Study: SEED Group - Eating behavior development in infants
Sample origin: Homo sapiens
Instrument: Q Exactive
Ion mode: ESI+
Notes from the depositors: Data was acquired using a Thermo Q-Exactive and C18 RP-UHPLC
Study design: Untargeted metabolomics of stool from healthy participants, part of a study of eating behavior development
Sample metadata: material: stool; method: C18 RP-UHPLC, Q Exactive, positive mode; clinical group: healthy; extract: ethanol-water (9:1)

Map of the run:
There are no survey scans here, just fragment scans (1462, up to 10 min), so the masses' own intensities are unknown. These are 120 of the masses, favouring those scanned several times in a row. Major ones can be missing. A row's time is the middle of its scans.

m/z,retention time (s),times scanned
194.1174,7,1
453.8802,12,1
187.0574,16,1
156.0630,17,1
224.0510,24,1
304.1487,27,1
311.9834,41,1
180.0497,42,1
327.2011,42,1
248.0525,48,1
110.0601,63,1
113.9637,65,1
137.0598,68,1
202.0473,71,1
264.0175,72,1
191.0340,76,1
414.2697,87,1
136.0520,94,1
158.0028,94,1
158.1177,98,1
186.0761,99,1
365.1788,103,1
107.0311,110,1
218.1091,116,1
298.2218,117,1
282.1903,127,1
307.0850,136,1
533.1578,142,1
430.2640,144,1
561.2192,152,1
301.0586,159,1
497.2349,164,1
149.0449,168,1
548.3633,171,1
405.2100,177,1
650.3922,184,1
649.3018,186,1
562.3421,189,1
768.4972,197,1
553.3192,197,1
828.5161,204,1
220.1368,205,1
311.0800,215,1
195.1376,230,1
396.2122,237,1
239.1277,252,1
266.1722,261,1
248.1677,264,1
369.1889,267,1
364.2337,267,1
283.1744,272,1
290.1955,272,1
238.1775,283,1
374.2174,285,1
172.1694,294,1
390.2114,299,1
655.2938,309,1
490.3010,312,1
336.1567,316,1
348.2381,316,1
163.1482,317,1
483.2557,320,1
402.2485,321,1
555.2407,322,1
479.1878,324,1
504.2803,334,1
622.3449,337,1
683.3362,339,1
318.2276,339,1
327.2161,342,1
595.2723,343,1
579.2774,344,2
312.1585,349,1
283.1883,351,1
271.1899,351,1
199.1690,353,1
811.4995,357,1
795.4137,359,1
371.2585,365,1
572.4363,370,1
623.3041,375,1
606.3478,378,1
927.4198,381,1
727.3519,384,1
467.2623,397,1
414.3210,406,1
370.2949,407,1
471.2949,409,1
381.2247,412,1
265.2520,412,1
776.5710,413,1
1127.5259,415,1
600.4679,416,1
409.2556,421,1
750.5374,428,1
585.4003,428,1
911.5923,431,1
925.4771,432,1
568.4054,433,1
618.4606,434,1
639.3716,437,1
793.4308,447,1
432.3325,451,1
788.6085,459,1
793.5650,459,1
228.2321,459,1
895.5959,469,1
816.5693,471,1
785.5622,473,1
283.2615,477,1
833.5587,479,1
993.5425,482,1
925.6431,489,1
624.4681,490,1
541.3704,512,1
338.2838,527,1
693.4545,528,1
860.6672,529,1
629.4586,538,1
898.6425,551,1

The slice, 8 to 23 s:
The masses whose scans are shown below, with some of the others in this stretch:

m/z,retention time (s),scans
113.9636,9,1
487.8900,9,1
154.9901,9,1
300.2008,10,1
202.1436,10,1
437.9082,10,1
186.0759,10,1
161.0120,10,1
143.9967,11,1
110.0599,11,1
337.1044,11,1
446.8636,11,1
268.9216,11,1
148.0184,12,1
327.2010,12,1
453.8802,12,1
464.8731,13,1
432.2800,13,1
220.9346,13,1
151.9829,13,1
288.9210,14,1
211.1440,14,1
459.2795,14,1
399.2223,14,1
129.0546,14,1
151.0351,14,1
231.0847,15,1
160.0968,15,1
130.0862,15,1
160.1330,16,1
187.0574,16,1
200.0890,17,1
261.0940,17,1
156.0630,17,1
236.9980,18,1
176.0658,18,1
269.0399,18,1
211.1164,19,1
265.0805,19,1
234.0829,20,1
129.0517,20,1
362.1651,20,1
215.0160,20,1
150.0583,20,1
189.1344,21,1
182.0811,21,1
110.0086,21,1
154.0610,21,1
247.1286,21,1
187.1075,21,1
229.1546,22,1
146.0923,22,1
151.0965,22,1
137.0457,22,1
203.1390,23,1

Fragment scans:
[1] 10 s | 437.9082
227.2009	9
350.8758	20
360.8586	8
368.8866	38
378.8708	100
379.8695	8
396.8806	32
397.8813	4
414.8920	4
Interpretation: Reads as inorganic or metal-containing ion. (p = 0.80)

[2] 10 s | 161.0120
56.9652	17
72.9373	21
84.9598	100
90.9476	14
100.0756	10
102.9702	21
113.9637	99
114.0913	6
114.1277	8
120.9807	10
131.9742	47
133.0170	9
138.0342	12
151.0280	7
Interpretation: Likely calcium adduct ion: CaC4H9O4+. A better scan would help confirm this. (p = 0.77)

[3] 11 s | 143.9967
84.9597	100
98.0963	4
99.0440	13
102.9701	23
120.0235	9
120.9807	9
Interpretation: Reads as inorganic or metal-containing ion. A better scan would help confirm this. (p = 0.78)

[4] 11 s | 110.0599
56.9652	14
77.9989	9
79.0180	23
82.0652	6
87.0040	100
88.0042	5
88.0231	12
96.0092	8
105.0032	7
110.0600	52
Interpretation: Losses from the precursor: CH5N to 79.0180. Ion formula probably C6H8NO+. A better scan would help confirm this. Some main peaks are unassigned, so the spectrum may be mixed.

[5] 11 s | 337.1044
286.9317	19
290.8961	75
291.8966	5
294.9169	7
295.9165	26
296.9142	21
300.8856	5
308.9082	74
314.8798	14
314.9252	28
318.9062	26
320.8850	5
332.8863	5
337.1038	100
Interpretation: The ion is C18H18NaO5+. This ion alone may not settle the call. Some main peaks are unassigned, so the spectrum may be mixed.

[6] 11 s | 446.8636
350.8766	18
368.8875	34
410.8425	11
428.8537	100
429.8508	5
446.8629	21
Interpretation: Reads as inorganic or metal-containing ion. (p = 0.80)

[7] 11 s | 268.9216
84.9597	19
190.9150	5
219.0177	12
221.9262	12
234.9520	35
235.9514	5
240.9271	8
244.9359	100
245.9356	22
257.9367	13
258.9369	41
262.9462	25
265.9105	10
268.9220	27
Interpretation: Reads as inorganic or metal-containing ion. (p = 0.80)

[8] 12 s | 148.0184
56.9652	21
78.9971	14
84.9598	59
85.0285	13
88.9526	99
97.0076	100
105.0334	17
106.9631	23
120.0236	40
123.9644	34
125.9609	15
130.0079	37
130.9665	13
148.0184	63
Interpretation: Losses from the precursor: H2O to 130.0079, CO to 120.0236. Fragments with one fitting formula: 85.0285 C4H5O2+.

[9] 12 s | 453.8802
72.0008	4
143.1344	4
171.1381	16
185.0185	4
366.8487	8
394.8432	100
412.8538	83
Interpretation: Reads as inorganic or metal-containing ion. (p = 0.80)

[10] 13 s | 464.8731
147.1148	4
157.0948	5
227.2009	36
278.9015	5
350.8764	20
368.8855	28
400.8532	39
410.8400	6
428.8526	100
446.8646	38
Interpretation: Reads as inorganic or metal-containing ion. (p = 0.80)

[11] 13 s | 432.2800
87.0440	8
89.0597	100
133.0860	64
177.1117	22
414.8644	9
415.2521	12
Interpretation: Fragments: 415.2521 C18H39O10+, 177.1117 C8H17O4+, 89.0597 C4H9O2+, 87.0440 C4H7O2+. Likely Nonaethylene glycol, OCCOCCOCCOCCOCCOCCOCCOCCOCCO (C18H38O10, [M+NH4]+). (p = 0.87).
Ranked candidates for C18H38O10 [M+NH4]+: Nonaethylene glycol, OCCOCCOCCOCCOCCOCCOCCOCCOCCO: 87%; other: 13%

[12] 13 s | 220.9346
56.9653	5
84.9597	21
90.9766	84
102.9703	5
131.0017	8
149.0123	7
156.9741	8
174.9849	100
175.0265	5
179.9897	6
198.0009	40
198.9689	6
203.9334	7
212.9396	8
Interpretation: Reads as inorganic or metal-containing ion. (p = 0.80)

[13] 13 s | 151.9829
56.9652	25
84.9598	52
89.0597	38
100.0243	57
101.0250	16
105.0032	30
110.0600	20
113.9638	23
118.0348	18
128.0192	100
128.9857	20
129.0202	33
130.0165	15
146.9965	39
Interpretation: No annotation.

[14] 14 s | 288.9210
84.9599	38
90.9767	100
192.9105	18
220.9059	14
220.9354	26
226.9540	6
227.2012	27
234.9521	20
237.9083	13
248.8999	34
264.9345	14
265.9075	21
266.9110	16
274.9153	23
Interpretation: Reads as inorganic or metal-containing ion. (p = 0.80)

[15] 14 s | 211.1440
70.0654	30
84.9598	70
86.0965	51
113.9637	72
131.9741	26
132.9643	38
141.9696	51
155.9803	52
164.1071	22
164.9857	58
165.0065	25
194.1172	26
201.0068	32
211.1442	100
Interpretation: Losses from the precursor: NH3 to 194.1172. Ion formula probably C11H19N2O2+. Some main peaks are unassigned, so the spectrum may be mixed.

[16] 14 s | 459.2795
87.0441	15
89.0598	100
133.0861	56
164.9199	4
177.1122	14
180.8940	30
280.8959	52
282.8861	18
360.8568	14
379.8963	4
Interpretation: Likely decaethylene glycol, OCCOCCOCCOCCOCCOCCOCCOCCOCCOCCO (C20H42O11, [M+H]+). (p = 0.72). Likely class: Organooxygen compounds. A better scan would help confirm this.
Ranked candidates for C20H42O11 [M+H]+: decaethylene glycol, OCCOCCOCCOCCOCCOCCOCCOCCOCCOCCO: 72%; other: 28%

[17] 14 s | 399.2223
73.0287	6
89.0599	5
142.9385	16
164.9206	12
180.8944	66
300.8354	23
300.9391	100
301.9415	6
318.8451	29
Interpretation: The ion is C17H35O10+. A better scan would help confirm this. Some main peaks are unassigned, so the spectrum may be mixed.

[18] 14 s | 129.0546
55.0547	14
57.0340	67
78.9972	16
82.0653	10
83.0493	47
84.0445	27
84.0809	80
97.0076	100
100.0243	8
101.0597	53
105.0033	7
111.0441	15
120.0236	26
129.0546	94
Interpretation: Losses from the precursor: H2O to 111.0441, CO to 101.0597, CH2O2 to 83.0493, C2H2O3 to 55.0547. Fragments with one fitting formula: 111.0441 C6H7O2+, 101.0597 C5H9O2+, 84.0445 C4H6NO+, 83.0493 C5H7O+, 57.0340 C3H5O+. Possible markers: 84.0445 (glutamate or glutamine fragment).

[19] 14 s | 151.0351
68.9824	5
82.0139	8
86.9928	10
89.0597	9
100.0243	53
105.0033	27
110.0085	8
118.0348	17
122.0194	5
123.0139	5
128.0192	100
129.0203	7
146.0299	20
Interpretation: Likely magnesium adduct ion: MgC5H7N2O2+. (p = 0.79)

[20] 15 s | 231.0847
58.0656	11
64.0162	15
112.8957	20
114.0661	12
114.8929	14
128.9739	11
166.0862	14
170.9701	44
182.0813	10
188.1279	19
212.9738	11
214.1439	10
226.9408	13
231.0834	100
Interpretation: Fragments with one fitting formula: 114.0661 C4H8N3O+, 58.0656 C3H8N+.

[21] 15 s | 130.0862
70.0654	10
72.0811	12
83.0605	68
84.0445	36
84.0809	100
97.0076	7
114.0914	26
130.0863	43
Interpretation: Losses from the precursor: CH2O2 to 84.0809, C2H6O to 84.0445. Tentatively Pipecolic acid, O=C(O)C1CCCCN1 (C6H11NO2, [M+H]+). (p = 0.63). Likely class: Carboxylic acids and derivatives.
Ranked candidates for C6H11NO2 [M+H]+: Pipecolic acid, O=C(O)C1CCCCN1: 63%; other: 37%

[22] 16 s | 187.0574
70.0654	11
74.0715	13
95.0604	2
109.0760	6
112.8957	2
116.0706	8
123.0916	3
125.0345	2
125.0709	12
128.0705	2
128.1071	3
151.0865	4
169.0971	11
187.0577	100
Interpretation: Fragments with one fitting formula: 125.0345 C5H5N2O2+, 95.0604 C5H7N2+.

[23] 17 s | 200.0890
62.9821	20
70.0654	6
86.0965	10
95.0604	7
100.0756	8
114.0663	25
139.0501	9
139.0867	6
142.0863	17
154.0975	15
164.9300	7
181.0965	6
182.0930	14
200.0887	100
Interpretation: Ion formula probably C7H15NNaO4+. This ion alone may not settle the call.

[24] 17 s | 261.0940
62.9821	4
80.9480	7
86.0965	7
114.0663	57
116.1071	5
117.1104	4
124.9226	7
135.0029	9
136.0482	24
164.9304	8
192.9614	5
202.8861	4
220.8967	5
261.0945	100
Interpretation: Fragments with one fitting formula: 114.0663 C4H8N3O+, 86.0965 C5H12N+.

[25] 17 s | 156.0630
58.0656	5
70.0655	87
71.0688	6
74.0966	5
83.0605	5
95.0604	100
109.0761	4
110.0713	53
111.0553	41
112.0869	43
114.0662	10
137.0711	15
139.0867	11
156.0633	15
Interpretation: The ion is C5H11NNaO3+. This ion alone may not settle the call.

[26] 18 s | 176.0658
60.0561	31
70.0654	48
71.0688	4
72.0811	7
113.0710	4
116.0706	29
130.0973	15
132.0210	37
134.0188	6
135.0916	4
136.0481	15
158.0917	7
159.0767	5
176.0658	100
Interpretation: Losses from the precursor: C3H6 to 134.0188. Ion formula probably C5H10N3O4+. The call may need more than this one scan. (p = 0.59).
Ranked candidates for C5H9N3O4 [M+H]+: Guanidinosuccinate, N=C(N)NC(CC(=O)O)C(=O)O: 31%; other: 69%

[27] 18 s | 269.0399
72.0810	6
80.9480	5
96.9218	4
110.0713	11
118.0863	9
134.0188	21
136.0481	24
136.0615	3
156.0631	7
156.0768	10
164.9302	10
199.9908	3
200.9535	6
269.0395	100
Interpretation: Unknown.

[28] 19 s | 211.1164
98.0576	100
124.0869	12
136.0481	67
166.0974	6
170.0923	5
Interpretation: Ion formula probably C7H16N4NaO2+. (p = 0.63)

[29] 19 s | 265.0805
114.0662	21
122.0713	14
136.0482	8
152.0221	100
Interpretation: Fragments with one fitting formula: 122.0713 C6H8N3+, 114.0662 C4H8N3O+. Candidate ion formulas, none certain: C12H13N2O5+, score 0.11.

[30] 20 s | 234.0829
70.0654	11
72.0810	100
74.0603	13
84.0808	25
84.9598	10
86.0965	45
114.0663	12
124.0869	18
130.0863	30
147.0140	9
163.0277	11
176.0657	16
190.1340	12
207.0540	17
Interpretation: Unassigned.

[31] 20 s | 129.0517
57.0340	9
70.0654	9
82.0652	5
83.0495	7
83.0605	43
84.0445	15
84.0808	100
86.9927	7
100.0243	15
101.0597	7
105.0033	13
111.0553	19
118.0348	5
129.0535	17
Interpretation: Fragments with one fitting formula: 84.0445 C4H6NO+, 83.0605 C4H7N2+. Possible markers: 84.0445 (glutamate or glutamine fragment).

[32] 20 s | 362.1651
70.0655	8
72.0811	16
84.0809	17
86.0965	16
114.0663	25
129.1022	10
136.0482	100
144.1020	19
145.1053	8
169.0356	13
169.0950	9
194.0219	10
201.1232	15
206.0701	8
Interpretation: Fragments with one fitting formula: 144.1020 C7H14NO2+, 114.0663 C4H8N3O+, 86.0965 C5H12N+, 84.0809 C5H10N+, 72.0811 C4H10N+. Possible markers: 86.0965 (leucine or isoleucine immonium), 84.0809 (lysine or pipecolate immonium).

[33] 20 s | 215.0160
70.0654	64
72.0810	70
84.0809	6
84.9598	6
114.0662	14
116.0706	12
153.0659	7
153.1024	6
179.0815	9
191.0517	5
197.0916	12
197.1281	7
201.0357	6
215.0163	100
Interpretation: Not annotated.

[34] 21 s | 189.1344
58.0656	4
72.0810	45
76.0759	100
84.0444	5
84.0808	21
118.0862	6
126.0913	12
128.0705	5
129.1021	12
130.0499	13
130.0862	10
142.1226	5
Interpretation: Assigned ions: 84.0808 C5H10N+, 76.0759 C3H10NO+, 72.0810 C4H10N+. Ion formula probably C7H17N4O2+. (p = 0.56)

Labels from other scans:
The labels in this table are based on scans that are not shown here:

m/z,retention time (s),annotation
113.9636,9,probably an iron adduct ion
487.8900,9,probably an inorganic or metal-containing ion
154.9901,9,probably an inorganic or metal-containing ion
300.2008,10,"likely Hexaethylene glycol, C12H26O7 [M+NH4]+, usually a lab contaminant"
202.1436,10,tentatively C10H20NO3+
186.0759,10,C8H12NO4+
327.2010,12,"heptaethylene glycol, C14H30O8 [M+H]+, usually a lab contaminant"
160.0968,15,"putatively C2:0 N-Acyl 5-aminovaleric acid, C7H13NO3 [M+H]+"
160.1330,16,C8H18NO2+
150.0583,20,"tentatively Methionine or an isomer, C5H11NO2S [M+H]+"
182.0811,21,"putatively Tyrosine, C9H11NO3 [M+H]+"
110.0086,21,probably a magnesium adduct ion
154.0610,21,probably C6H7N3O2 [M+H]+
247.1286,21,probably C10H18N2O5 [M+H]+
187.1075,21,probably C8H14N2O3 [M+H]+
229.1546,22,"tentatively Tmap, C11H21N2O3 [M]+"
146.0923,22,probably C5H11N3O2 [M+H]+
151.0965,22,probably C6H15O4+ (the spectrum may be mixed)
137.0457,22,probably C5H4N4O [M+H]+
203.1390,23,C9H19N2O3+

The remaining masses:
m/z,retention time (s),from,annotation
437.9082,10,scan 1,probably an inorganic or metal-containing ion
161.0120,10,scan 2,probably a calcium adduct ion
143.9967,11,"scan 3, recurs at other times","probably an inorganic or metal-containing ion (perhaps background, or a peak's tail)"
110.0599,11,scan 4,tentatively C6H8NO+ (the spectrum may be mixed)
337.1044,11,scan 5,probably C18H18NaO5+ (the spectrum may be mixed)
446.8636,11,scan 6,probably an inorganic or metal-containing ion
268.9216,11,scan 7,probably an inorganic or metal-containing ion
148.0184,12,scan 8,unknown
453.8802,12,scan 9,probably an inorganic or metal-containing ion
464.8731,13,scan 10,probably an inorganic or metal-containing ion
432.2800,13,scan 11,"likely Nonaethylene glycol, C18H38O10 [M+NH4]+, usually a lab contaminant"
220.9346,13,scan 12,probably an inorganic or metal-containing ion
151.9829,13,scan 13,unknown
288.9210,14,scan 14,probably an inorganic or metal-containing ion
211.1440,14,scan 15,tentatively C11H19N2O2+ (the spectrum may be mixed)
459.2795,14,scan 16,"likely decaethylene glycol, C20H42O11 [M+H]+, usually a lab contaminant"
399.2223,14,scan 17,probably C17H35O10+ (the spectrum may be mixed)
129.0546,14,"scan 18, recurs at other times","unknown (perhaps background, or a peak's tail)"
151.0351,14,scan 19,probably a magnesium adduct ion
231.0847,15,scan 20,unknown
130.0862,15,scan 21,"tentatively Pipecolic acid, C6H11NO2 [M+H]+"
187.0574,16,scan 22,unknown
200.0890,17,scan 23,tentatively C7H15NNaO4+
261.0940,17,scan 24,unknown
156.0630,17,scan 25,probably C5H11NNaO3+
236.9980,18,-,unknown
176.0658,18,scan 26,tentatively C5H10N3O4+
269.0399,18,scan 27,unknown
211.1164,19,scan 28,tentatively C7H16N4NaO2+
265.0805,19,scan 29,unknown
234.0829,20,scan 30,unknown
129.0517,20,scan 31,unknown
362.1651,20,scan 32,unknown
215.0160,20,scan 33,unknown
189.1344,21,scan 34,tentatively C7H17N4O2+